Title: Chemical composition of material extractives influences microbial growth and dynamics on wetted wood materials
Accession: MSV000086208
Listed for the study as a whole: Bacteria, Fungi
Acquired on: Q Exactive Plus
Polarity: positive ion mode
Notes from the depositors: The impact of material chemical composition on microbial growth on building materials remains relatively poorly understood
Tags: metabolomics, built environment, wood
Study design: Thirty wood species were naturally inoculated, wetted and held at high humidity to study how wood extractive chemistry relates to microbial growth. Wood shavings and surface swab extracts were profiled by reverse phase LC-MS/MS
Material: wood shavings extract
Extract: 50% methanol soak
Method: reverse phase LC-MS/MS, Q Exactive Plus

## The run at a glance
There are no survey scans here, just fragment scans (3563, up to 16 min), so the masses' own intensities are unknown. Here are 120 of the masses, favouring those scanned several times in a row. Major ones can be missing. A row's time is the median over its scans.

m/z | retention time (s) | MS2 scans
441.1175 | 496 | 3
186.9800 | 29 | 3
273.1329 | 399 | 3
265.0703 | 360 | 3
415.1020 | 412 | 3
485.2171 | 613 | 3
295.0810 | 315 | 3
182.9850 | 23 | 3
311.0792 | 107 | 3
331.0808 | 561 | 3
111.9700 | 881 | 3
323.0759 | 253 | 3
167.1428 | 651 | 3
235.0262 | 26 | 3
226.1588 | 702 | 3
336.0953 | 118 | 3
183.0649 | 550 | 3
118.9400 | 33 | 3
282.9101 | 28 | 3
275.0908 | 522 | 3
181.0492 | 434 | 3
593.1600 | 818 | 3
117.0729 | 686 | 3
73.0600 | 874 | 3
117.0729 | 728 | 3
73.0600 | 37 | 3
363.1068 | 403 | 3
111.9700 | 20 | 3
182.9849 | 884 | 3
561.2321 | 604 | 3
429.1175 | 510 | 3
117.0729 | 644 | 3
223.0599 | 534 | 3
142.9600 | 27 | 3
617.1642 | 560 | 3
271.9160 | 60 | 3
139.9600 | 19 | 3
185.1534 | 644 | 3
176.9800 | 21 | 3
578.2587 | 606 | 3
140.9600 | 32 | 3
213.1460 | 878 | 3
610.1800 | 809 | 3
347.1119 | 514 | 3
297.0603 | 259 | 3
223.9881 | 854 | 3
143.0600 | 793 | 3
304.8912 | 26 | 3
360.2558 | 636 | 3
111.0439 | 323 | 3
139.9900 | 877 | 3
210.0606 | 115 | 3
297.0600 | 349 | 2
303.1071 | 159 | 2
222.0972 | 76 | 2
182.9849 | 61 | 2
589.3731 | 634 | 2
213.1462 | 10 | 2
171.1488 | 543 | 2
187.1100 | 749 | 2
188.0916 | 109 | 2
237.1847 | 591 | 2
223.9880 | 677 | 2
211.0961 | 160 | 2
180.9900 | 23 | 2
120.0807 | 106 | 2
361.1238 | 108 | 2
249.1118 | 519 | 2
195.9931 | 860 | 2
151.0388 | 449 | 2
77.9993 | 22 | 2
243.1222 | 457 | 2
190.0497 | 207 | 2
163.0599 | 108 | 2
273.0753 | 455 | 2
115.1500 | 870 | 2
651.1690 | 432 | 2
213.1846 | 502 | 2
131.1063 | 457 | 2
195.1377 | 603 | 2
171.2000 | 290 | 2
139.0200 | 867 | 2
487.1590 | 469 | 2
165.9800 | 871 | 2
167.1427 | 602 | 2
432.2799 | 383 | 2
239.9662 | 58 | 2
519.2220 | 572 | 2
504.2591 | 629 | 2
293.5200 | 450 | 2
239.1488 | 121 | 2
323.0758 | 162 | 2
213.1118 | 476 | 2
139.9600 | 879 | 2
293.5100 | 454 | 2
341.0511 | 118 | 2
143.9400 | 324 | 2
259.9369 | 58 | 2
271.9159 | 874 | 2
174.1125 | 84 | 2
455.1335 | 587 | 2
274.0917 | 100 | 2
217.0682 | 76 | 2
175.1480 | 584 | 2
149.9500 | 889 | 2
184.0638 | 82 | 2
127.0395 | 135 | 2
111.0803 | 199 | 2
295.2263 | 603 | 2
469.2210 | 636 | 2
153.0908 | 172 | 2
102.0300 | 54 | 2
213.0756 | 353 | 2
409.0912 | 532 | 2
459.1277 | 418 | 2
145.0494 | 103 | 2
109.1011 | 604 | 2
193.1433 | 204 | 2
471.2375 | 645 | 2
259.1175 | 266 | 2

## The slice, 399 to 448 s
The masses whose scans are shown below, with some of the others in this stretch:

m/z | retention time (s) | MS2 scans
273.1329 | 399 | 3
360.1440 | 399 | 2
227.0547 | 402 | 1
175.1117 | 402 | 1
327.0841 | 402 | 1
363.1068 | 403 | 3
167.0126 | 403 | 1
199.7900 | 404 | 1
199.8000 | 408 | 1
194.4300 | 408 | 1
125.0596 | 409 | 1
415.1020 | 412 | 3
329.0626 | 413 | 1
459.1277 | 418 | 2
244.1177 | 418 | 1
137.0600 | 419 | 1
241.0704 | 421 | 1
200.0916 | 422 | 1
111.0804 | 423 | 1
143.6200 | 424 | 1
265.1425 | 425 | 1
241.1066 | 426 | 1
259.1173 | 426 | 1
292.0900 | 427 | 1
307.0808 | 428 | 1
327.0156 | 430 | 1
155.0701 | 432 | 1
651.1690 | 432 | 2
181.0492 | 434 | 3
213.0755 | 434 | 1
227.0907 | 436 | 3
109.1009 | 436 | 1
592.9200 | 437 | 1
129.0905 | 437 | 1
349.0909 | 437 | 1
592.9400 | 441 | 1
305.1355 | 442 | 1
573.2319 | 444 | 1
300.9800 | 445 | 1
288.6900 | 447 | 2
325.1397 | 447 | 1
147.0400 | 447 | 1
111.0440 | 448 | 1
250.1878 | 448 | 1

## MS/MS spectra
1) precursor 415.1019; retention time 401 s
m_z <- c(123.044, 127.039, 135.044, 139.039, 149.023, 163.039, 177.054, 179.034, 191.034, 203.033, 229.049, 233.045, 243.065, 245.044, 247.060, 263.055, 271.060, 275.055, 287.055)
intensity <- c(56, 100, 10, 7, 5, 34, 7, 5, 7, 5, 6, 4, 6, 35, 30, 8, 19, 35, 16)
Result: Ion C21H19O9+, likely [M+H]+ of C21H18O9; structure open.
Assigned peaks:
- 123.044 C7H7O2+
- 127.039 C6H7O3+
- 135.044 C8H7O2+
- 139.039 C7H7O3+
- 149.023 C8H5O3+
- 163.039 C9H7O3+
- 177.054 C10H9O3+
- 179.034 C9H7O4+
- 191.034 C10H7O4+
- 203.033 C11H7O4+
- 229.049 C13H9O4+ loss of C8H10O5
- 233.045 C12H9O5+ loss of C9H10O4
- 243.065 C14H11O4+ loss of C7H8O5
- 245.044 C13H9O5+ loss of C8H10O4
- 247.060 C13H11O5+ loss of C8H8O4
- 263.055 C13H11O6+ loss of C8H8O3
- 271.060 C15H11O5+ loss of C6H8O4
- 275.055 C14H11O6+ loss of C7H8O3
- 287.055 C15H11O6+ loss of C6H8O3
Ranked candidates for C21H18O9 [M+H]+:
- Prodelphinidin B6, Oc1cc(O)c(C2c3c(O)cc(O)cc3OC(c3ccc(O)c(O)c3)C2O)c(O)c1 (0.47)
- Oc1cc(O)cc(OC2c3c(O)cc(O)cc3OC(c3ccc(O)c(O)c3)C2O)c1 (0.11)
- Oc1cc(O)c(C2c3ccc(O)c(O)c3OC(c3ccc(O)c(O)c3)C2O)c(O)c1 (0.05)
- O=C1CC(=O)C2C(=O)C1C(c1ccc(O)c(O)c1)C(O)C2c1c(O)cc(O)cc1O (0.04)
- not listed (0.33)

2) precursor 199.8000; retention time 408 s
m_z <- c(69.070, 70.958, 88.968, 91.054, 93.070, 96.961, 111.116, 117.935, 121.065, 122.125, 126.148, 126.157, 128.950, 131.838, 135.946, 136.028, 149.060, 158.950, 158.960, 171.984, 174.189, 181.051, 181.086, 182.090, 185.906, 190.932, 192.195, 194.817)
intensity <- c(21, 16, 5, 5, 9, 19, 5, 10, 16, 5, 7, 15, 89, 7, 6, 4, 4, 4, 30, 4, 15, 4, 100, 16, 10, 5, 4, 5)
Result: Unknown.

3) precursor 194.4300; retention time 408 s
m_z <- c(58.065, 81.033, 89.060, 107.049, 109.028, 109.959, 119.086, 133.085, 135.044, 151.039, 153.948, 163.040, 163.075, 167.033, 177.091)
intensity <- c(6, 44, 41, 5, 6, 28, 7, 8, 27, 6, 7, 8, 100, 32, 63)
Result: Unknown.

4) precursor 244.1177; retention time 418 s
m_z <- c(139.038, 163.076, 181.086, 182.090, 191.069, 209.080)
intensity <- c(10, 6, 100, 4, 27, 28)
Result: Ion C11H18NO5+, likely [M+NH4]+ of C11H14O5; structure open.
Assigned peaks:
- 139.038 C7H7O3+ loss of C4H11NO2
- 163.076 C10H11O2+
- 181.086 C10H13O3+ loss of CH5NO2
- 191.069 C11H11O3+ loss of 2 H2O + NH3
- 209.080 C11H13O4+ loss of H2O + NH3

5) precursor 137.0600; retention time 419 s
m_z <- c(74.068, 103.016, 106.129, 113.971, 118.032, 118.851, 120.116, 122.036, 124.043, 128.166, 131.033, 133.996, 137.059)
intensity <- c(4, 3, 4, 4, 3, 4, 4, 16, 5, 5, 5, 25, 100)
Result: Composition C8H9O2+; not identified further. May be an in-source fragment.

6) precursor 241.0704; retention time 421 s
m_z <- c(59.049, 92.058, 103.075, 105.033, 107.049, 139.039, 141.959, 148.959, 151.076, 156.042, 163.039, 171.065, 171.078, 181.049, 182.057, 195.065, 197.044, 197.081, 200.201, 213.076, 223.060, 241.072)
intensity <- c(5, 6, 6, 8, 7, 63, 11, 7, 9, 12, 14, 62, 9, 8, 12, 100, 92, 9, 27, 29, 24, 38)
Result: Ion C11H13O6+, likely [M+H]+ of C11H12O6; structure open.
Assigned peaks:
- 59.049 C3H7O+ loss of C8H6O5
- 105.033 C7H5O+ loss of C4H8O5
- 107.049 C7H7O+ loss of C4H6O5
- 139.039 C7H7O3+ loss of C4H6O3
- 151.076 C9H11O2+ loss of C2H2O4
- 156.042 C7H8O4+•
- 163.039 C9H7O3+ loss of C2H6O3
- 171.065 C8H11O4+ loss of C3H2O2
- 181.049 C9H9O4+ loss of C2H4O2
- 182.057 C9H10O4+•
- 195.065 C10H11O4+ loss of CH2O2
- 197.044 C9H9O5+ loss of C2H4O
- 197.081 C10H13O4+ loss of CO2
- 213.076 C10H13O5+ loss of CO
- 223.060 C11H11O5+ loss of H2O
- 241.072 precursor

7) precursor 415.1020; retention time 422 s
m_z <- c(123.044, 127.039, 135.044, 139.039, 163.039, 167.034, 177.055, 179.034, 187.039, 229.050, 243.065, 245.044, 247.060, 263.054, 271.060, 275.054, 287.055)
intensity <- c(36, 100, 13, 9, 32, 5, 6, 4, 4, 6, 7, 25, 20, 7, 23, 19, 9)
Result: Ion C21H19O9+, likely [M+H]+ of C21H18O9; structure open.
Assigned peaks:
- 123.044 C7H7O2+
- 127.039 C6H7O3+
- 135.044 C8H7O2+
- 139.039 C7H7O3+
- 163.039 C9H7O3+
- 167.034 C8H7O4+
- 177.055 C10H9O3+
- 179.034 C9H7O4+
- 187.039 C11H7O3+
- 229.050 C13H9O4+ loss of C8H10O5
- 243.065 C14H11O4+ loss of C7H8O5
- 245.044 C13H9O5+ loss of C8H10O4
- 247.060 C13H11O5+ loss of C8H8O4
- 263.054 C13H11O6+ loss of C8H8O3
- 271.060 C15H11O5+ loss of C6H8O4
- 275.054 C14H11O6+ loss of C7H8O3
- 287.055 C15H11O6+ loss of C6H8O3
Ranked candidates for C21H18O9 [M+H]+:
- Prodelphinidin B6, Oc1cc(O)c(C2c3c(O)cc(O)cc3OC(c3ccc(O)c(O)c3)C2O)c(O)c1 (0.47)
- Oc1cc(O)cc(OC2c3c(O)cc(O)cc3OC(c3ccc(O)c(O)c3)C2O)c1 (0.11)
- Oc1cc(O)c(C2c3ccc(O)c(O)c3OC(c3ccc(O)c(O)c3)C2O)c(O)c1 (0.05)
- O=C1CC(=O)C2C(=O)C1C(c1ccc(O)c(O)c1)C(O)C2c1c(O)cc(O)cc1O (0.04)
- not listed (0.33)

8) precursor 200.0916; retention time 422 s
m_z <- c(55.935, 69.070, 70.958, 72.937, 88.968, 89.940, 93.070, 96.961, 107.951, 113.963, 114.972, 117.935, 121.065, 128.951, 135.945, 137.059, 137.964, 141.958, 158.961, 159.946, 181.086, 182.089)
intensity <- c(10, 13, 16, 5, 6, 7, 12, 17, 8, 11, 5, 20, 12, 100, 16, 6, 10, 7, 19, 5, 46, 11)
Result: Ion formula probably C9H14NO4+. Some main peaks are unassigned, so the spectrum may be mixed.

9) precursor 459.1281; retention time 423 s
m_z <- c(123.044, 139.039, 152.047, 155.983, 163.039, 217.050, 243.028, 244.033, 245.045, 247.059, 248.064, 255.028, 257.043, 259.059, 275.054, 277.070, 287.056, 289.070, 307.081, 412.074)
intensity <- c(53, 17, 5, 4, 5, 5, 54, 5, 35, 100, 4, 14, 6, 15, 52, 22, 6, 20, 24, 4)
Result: Composition C23H23O10+; not identified further.
Assigned peaks:
- 123.044 C7H7O2+
- 139.039 C7H7O3+
- 163.039 C9H7O3+
- 217.050 C12H9O4+
- 243.028 C13H7O5+
- 245.045 C13H9O5+
- 247.059 C13H11O5+
- 257.043 C14H9O5+
- 259.059 C14H11O5+
- 275.054 C14H11O6+ loss of C9H12O4
- 277.070 C14H13O6+ loss of C9H10O4
- 287.056 C15H11O6+ loss of C8H12O4
- 289.070 C15H13O6+ loss of C8H10O4
- 307.081 C15H15O7+ loss of C8H8O3

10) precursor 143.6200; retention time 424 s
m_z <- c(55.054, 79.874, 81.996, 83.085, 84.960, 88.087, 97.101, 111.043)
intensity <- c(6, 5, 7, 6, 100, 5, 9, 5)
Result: Not annotated.

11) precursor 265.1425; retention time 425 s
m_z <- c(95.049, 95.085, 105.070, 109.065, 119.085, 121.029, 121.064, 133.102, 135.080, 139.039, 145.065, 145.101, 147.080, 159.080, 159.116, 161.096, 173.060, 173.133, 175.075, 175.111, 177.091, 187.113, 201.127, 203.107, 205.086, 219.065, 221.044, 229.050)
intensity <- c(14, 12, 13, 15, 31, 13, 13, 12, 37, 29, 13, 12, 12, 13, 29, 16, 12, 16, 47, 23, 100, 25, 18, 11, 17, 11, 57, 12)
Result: Ion C15H21O4+, likely [M+H]+ of C15H20O4; structure open.
Assigned peaks:
- 95.049 C6H7O+ loss of C9H14O3
- 95.085 C7H11+ loss of C8H10O4
- 105.070 C8H9+ loss of C7H12O4
- 109.065 C7H9O+ loss of C8H12O3
- 119.085 C9H11+ loss of C6H10O4
- 121.029 C7H5O2+ loss of C8H16O2
- 121.064 C8H9O+ loss of C7H12O3
- 133.102 C10H13+ loss of C5H8O4
- 135.080 C9H11O+ loss of C6H10O3
- 139.039 C7H7O3+ loss of C8H14O
- 145.065 C10H9O+ loss of C5H12O3
- 145.101 C11H13+ loss of C4H8O4
- 147.080 C10H11O+ loss of C5H10O3
- 159.080 C11H11O+ loss of C4H10O3
- 159.116 C12H15+ loss of C3H6O4
- 161.096 C11H13O+ loss of C4H8O3
- 173.133 C13H17+ loss of C2H4O4
- 175.075 C11H11O2+ loss of C4H10O2
- 175.111 C12H15O+ loss of C3H6O3
- 177.091 C11H13O2+ loss of C4H8O2
- 201.127 C14H17O+ loss of CH2O2 + H2O
- 203.107 C13H15O2+ loss of C2H6O2
- 205.086 C12H13O3+ loss of C3H8O

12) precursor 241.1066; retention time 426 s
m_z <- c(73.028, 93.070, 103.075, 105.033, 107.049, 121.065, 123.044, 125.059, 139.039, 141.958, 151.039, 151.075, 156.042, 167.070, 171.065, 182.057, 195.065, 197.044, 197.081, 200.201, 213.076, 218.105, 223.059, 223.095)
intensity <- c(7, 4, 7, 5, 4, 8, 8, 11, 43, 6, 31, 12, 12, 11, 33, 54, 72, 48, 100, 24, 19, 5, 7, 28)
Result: Ion C12H17O5+, likely [M+H]+ of C12H16O5; structure open.
Assigned peaks:
- 73.028 C3H5O2+ loss of C9H12O3
- 93.070 C7H9+ loss of C5H8O5
- 103.075 C5H11O2+ loss of C7H6O3
- 105.033 C7H5O+ loss of C5H12O4
- 107.049 C7H7O+ loss of C5H10O4
- 121.065 C8H9O+ loss of C4H8O4
- 123.044 C7H7O2+ loss of C5H10O3
- 125.059 C7H9O2+ loss of C5H8O3
- 139.039 C7H7O3+ loss of C5H10O2
- 151.039 C8H7O3+ loss of C4H10O2
- 151.075 C9H11O2+ loss of C3H6O3
- 156.042 C7H8O4+•
- 167.070 C9H11O3+ loss of C3H6O2
- 171.065 C8H11O4+ loss of C4H6O
- 182.057 C9H10O4+•
- 195.065 C10H11O4+ loss of C2H6O
- 197.044 C9H9O5+ loss of C3H8
- 197.081 C10H13O4+ loss of C2H4O
- 213.076 C10H13O5+ loss of C2H4
- 223.095 C12H15O4+ loss of H2O

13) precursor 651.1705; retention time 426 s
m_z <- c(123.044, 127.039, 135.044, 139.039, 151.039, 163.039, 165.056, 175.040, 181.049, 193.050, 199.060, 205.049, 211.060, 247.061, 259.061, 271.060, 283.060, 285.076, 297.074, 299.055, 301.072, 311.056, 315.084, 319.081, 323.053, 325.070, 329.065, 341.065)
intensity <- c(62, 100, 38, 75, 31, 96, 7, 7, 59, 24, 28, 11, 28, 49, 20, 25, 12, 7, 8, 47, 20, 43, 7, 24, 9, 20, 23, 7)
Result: Candidate ion formulas, none certain: C33H31O14+ 0.65; C21H35N2O21+ 0.15. Top candidate: [M+H]+ of C33H30O14. Assuming C33H31O14+: fragments: 341.065 C18H13O7+, 329.065 C17H13O7+, 325.070 C18H13O6+, 319.081 C16H15O7+, 311.056 C17H11O6+, 299.055 C16H11O6+, 297.074 C17H13O5+, 285.076 C16H13O5+, 283.060 C16H11O5+, 271.060 C15H11O5+, 259.061 C14H11O5+, 247.061 C13H11O5+, 211.060 C10H11O5+, 205.049 C11H9O4+, 199.060 C9H11O5+, 193.050 C10H9O4+, 181.049 C9H9O4+, 175.040 C10H7O3+, 163.039 C9H7O3+, 151.039 C8H7O3+, 139.039 C7H7O3+, 135.044 C8H7O2+, 127.039 C6H7O3+, 123.044 C7H7O2+.

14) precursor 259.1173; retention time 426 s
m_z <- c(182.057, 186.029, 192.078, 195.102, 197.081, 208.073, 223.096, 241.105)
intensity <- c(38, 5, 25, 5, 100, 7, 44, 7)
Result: Ion C12H19O6+, likely [M+H]+ of C12H18O6; structure open. Class: Phenols.
Assigned peaks:
- 182.057 C9H10O4+•
- 192.078 C11H12O3+•
- 195.102 C11H15O3+ loss of CH2O2 + H2O
- 197.081 C10H13O4+ loss of C2H6O2
- 223.096 C12H15O4+ loss of 2 H2O
Ranked candidates for C12H18O6 [M+H]+:
- COc1cc(CC(O)CO)c(O)c(OC)c1OC (in silico) (0.21)
- not listed (0.79)

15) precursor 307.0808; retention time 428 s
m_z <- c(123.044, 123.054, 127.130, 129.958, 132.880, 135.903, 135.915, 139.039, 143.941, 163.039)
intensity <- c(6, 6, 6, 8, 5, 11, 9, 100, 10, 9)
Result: Composition C15H15O7+; not identified further. Another ion of the same compound would help confirm this.
Assigned peaks:
- 123.044 C7H7O2+ loss of C8H8O5
- 139.039 C7H7O3+ loss of C8H8O4
- 163.039 C9H7O3+ loss of C6H8O4

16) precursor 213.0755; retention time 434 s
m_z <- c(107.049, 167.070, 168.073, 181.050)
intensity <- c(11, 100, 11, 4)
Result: Ion C10H13O5+, likely [M+H]+ of C10H12O5; structure open.
Assigned peaks:
- 107.049 C7H7O+ loss of C3H6O4
- 167.070 C9H11O3+ loss of CH2O2
- 181.050 C9H9O4+ loss of CH4O
Ranked candidates for C10H12O5 [M+H]+:
- Danielone, COc1cc(C(=O)CO)cc(OC)c1O (0.15)
- COc1cc(CC(=O)O)cc(OC)c1O (0.04)
- not listed (0.81)

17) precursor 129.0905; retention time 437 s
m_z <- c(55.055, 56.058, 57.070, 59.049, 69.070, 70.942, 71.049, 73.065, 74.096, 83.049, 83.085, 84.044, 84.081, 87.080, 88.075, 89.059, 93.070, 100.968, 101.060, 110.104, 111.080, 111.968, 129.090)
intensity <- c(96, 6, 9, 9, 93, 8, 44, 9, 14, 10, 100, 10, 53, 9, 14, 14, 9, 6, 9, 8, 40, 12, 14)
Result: Neutral losses: H2O to 111.080, CH2O2 to 83.085, C2H6O to 83.049, C2H4O2 to 69.070. Low-mass fragments fit 89.059 C4H9O2+, 88.075 C4H10NO+, 87.080 C5H11O+, 84.081 C5H10N+, 84.044 C4H6NO+, 83.085 C6H11+, 73.065 C4H9O+, 69.070 C5H9+, 59.049 C3H7O+, 57.070 C4H9+, 55.055 C4H7+. Commonly read as 84.081 (lysine or pipecolate immonium), though other structures fit.

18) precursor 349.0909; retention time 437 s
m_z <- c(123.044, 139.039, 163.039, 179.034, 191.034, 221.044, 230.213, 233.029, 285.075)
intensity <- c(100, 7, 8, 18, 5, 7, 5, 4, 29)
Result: Ion C17H17O8+, likely [M+H]+ of C17H16O8; structure open. Class: Flavonoids.
Assigned peaks:
- 123.044 C7H7O2+
- 139.039 C7H7O3+
- 163.039 C9H7O3+ loss of C8H10O5
- 179.034 C9H7O4+ loss of C8H10O4
- 191.034 C10H7O4+ loss of C7H10O4
- 221.044 C11H9O5+ loss of C6H8O3
- 233.029 C8H9O8+ loss of C9H8
- 285.075 C16H13O5+ loss of CH2O2 + H2O
Ranked candidates for C17H16O8 [M+H]+:
- Dryopteric acid, O=C(O)CC1c2c(O)cc(O)cc2OC(c2ccc(O)c(O)c2)C1O (0.14)
- not listed (0.86)

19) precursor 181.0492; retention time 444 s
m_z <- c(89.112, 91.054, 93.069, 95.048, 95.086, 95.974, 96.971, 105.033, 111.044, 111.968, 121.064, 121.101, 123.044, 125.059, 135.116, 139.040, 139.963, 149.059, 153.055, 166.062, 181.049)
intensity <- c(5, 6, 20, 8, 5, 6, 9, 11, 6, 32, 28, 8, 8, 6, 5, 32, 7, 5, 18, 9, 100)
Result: Composition C9H9O4+; not identified further. May be an in-source fragment.
Assigned peaks:
- 91.054 C7H7+ loss of C2H2O4
- 93.069 C7H9+ loss of C2O4
- 95.048 C6H7O+ loss of C3H2O3
- 105.033 C7H5O+ loss of C2H4O3
- 111.044 C6H7O2+ loss of C3H2O2
- 123.044 C7H7O2+ loss of C2H2O2
- 125.059 C7H9O2+ loss of C2O2
- 139.040 C7H7O3+ loss of C2H2O
- 153.055 C8H9O3+ loss of CO
- 181.049 precursor

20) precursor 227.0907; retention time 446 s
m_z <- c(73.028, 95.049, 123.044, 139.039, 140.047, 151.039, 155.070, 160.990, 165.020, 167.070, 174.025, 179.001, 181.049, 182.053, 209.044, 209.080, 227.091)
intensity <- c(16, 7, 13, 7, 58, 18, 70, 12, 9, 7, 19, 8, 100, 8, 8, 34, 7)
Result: [M+H]+ of C11H14O5, probably COc1cc(C(=O)CCO)cc(OC)c1O. Class: Organooxygen compounds.
Assigned peaks:
- 73.028 C3H5O2+ loss of C8H10O3
- 95.049 C6H7O+ loss of C5H8O4
- 123.044 C7H7O2+ loss of C4H8O3
- 139.039 C7H7O3+ loss of C4H8O2
- 140.047 C7H8O3+•
- 151.039 C8H7O3+ loss of C3H8O2
- 155.070 C8H11O3+ (*c1cc(OC)c(O)c(OC)c1)
- 167.070 C9H11O3+ loss of C2H4O2
- 181.049 C9H9O4+ loss of C2H6O
- 209.080 C11H13O4+ loss of H2O
- 227.091 precursor
Ranked candidates for C11H14O5 [M+H]+:
- COc1cc(C(=O)CCO)cc(OC)c1O (0.71)
- not listed (0.29)

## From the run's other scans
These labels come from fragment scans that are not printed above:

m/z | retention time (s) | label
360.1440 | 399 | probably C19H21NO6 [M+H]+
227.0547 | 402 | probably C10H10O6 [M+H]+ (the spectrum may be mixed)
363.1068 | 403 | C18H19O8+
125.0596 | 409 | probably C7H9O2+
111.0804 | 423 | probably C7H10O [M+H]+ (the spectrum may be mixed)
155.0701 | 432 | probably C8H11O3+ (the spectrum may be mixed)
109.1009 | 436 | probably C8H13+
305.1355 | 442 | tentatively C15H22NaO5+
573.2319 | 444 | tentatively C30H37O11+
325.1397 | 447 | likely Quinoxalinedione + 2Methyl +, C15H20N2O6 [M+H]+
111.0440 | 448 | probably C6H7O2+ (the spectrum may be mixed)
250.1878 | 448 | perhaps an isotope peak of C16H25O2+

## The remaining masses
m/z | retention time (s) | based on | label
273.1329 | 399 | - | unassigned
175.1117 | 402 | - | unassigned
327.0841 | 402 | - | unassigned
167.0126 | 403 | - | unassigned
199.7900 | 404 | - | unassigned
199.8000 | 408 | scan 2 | unassigned
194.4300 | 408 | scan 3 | unassigned
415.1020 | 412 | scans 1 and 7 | probably C21H18O9 [M+H]+
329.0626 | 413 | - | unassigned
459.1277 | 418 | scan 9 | C23H23O10+
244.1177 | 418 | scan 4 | probably C11H14O5 [M+NH4]+
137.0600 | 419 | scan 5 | probably C8H9O2+
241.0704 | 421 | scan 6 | probably C11H12O6 [M+H]+
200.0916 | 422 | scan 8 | tentatively C9H14NO4+ (the spectrum may be mixed)
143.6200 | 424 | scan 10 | unassigned
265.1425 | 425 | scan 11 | probably C15H20O4 [M+H]+
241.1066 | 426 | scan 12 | probably C12H16O5 [M+H]+
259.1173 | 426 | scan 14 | probably C12H18O6 [M+H]+
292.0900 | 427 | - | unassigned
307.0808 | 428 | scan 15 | probably C15H15O7+
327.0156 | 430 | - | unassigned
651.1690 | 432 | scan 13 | unassigned
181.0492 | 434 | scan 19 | C9H9O4+
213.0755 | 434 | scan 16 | probably C10H12O5 [M+H]+
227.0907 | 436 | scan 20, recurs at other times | likely COc1cc(C(=O)CCO)cc(OC)c1O, C11H14O5 [M+H]+ (perhaps background, or a peak's tail)
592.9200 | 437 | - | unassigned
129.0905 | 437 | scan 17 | unassigned
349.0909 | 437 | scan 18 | probably C17H16O8 [M+H]+
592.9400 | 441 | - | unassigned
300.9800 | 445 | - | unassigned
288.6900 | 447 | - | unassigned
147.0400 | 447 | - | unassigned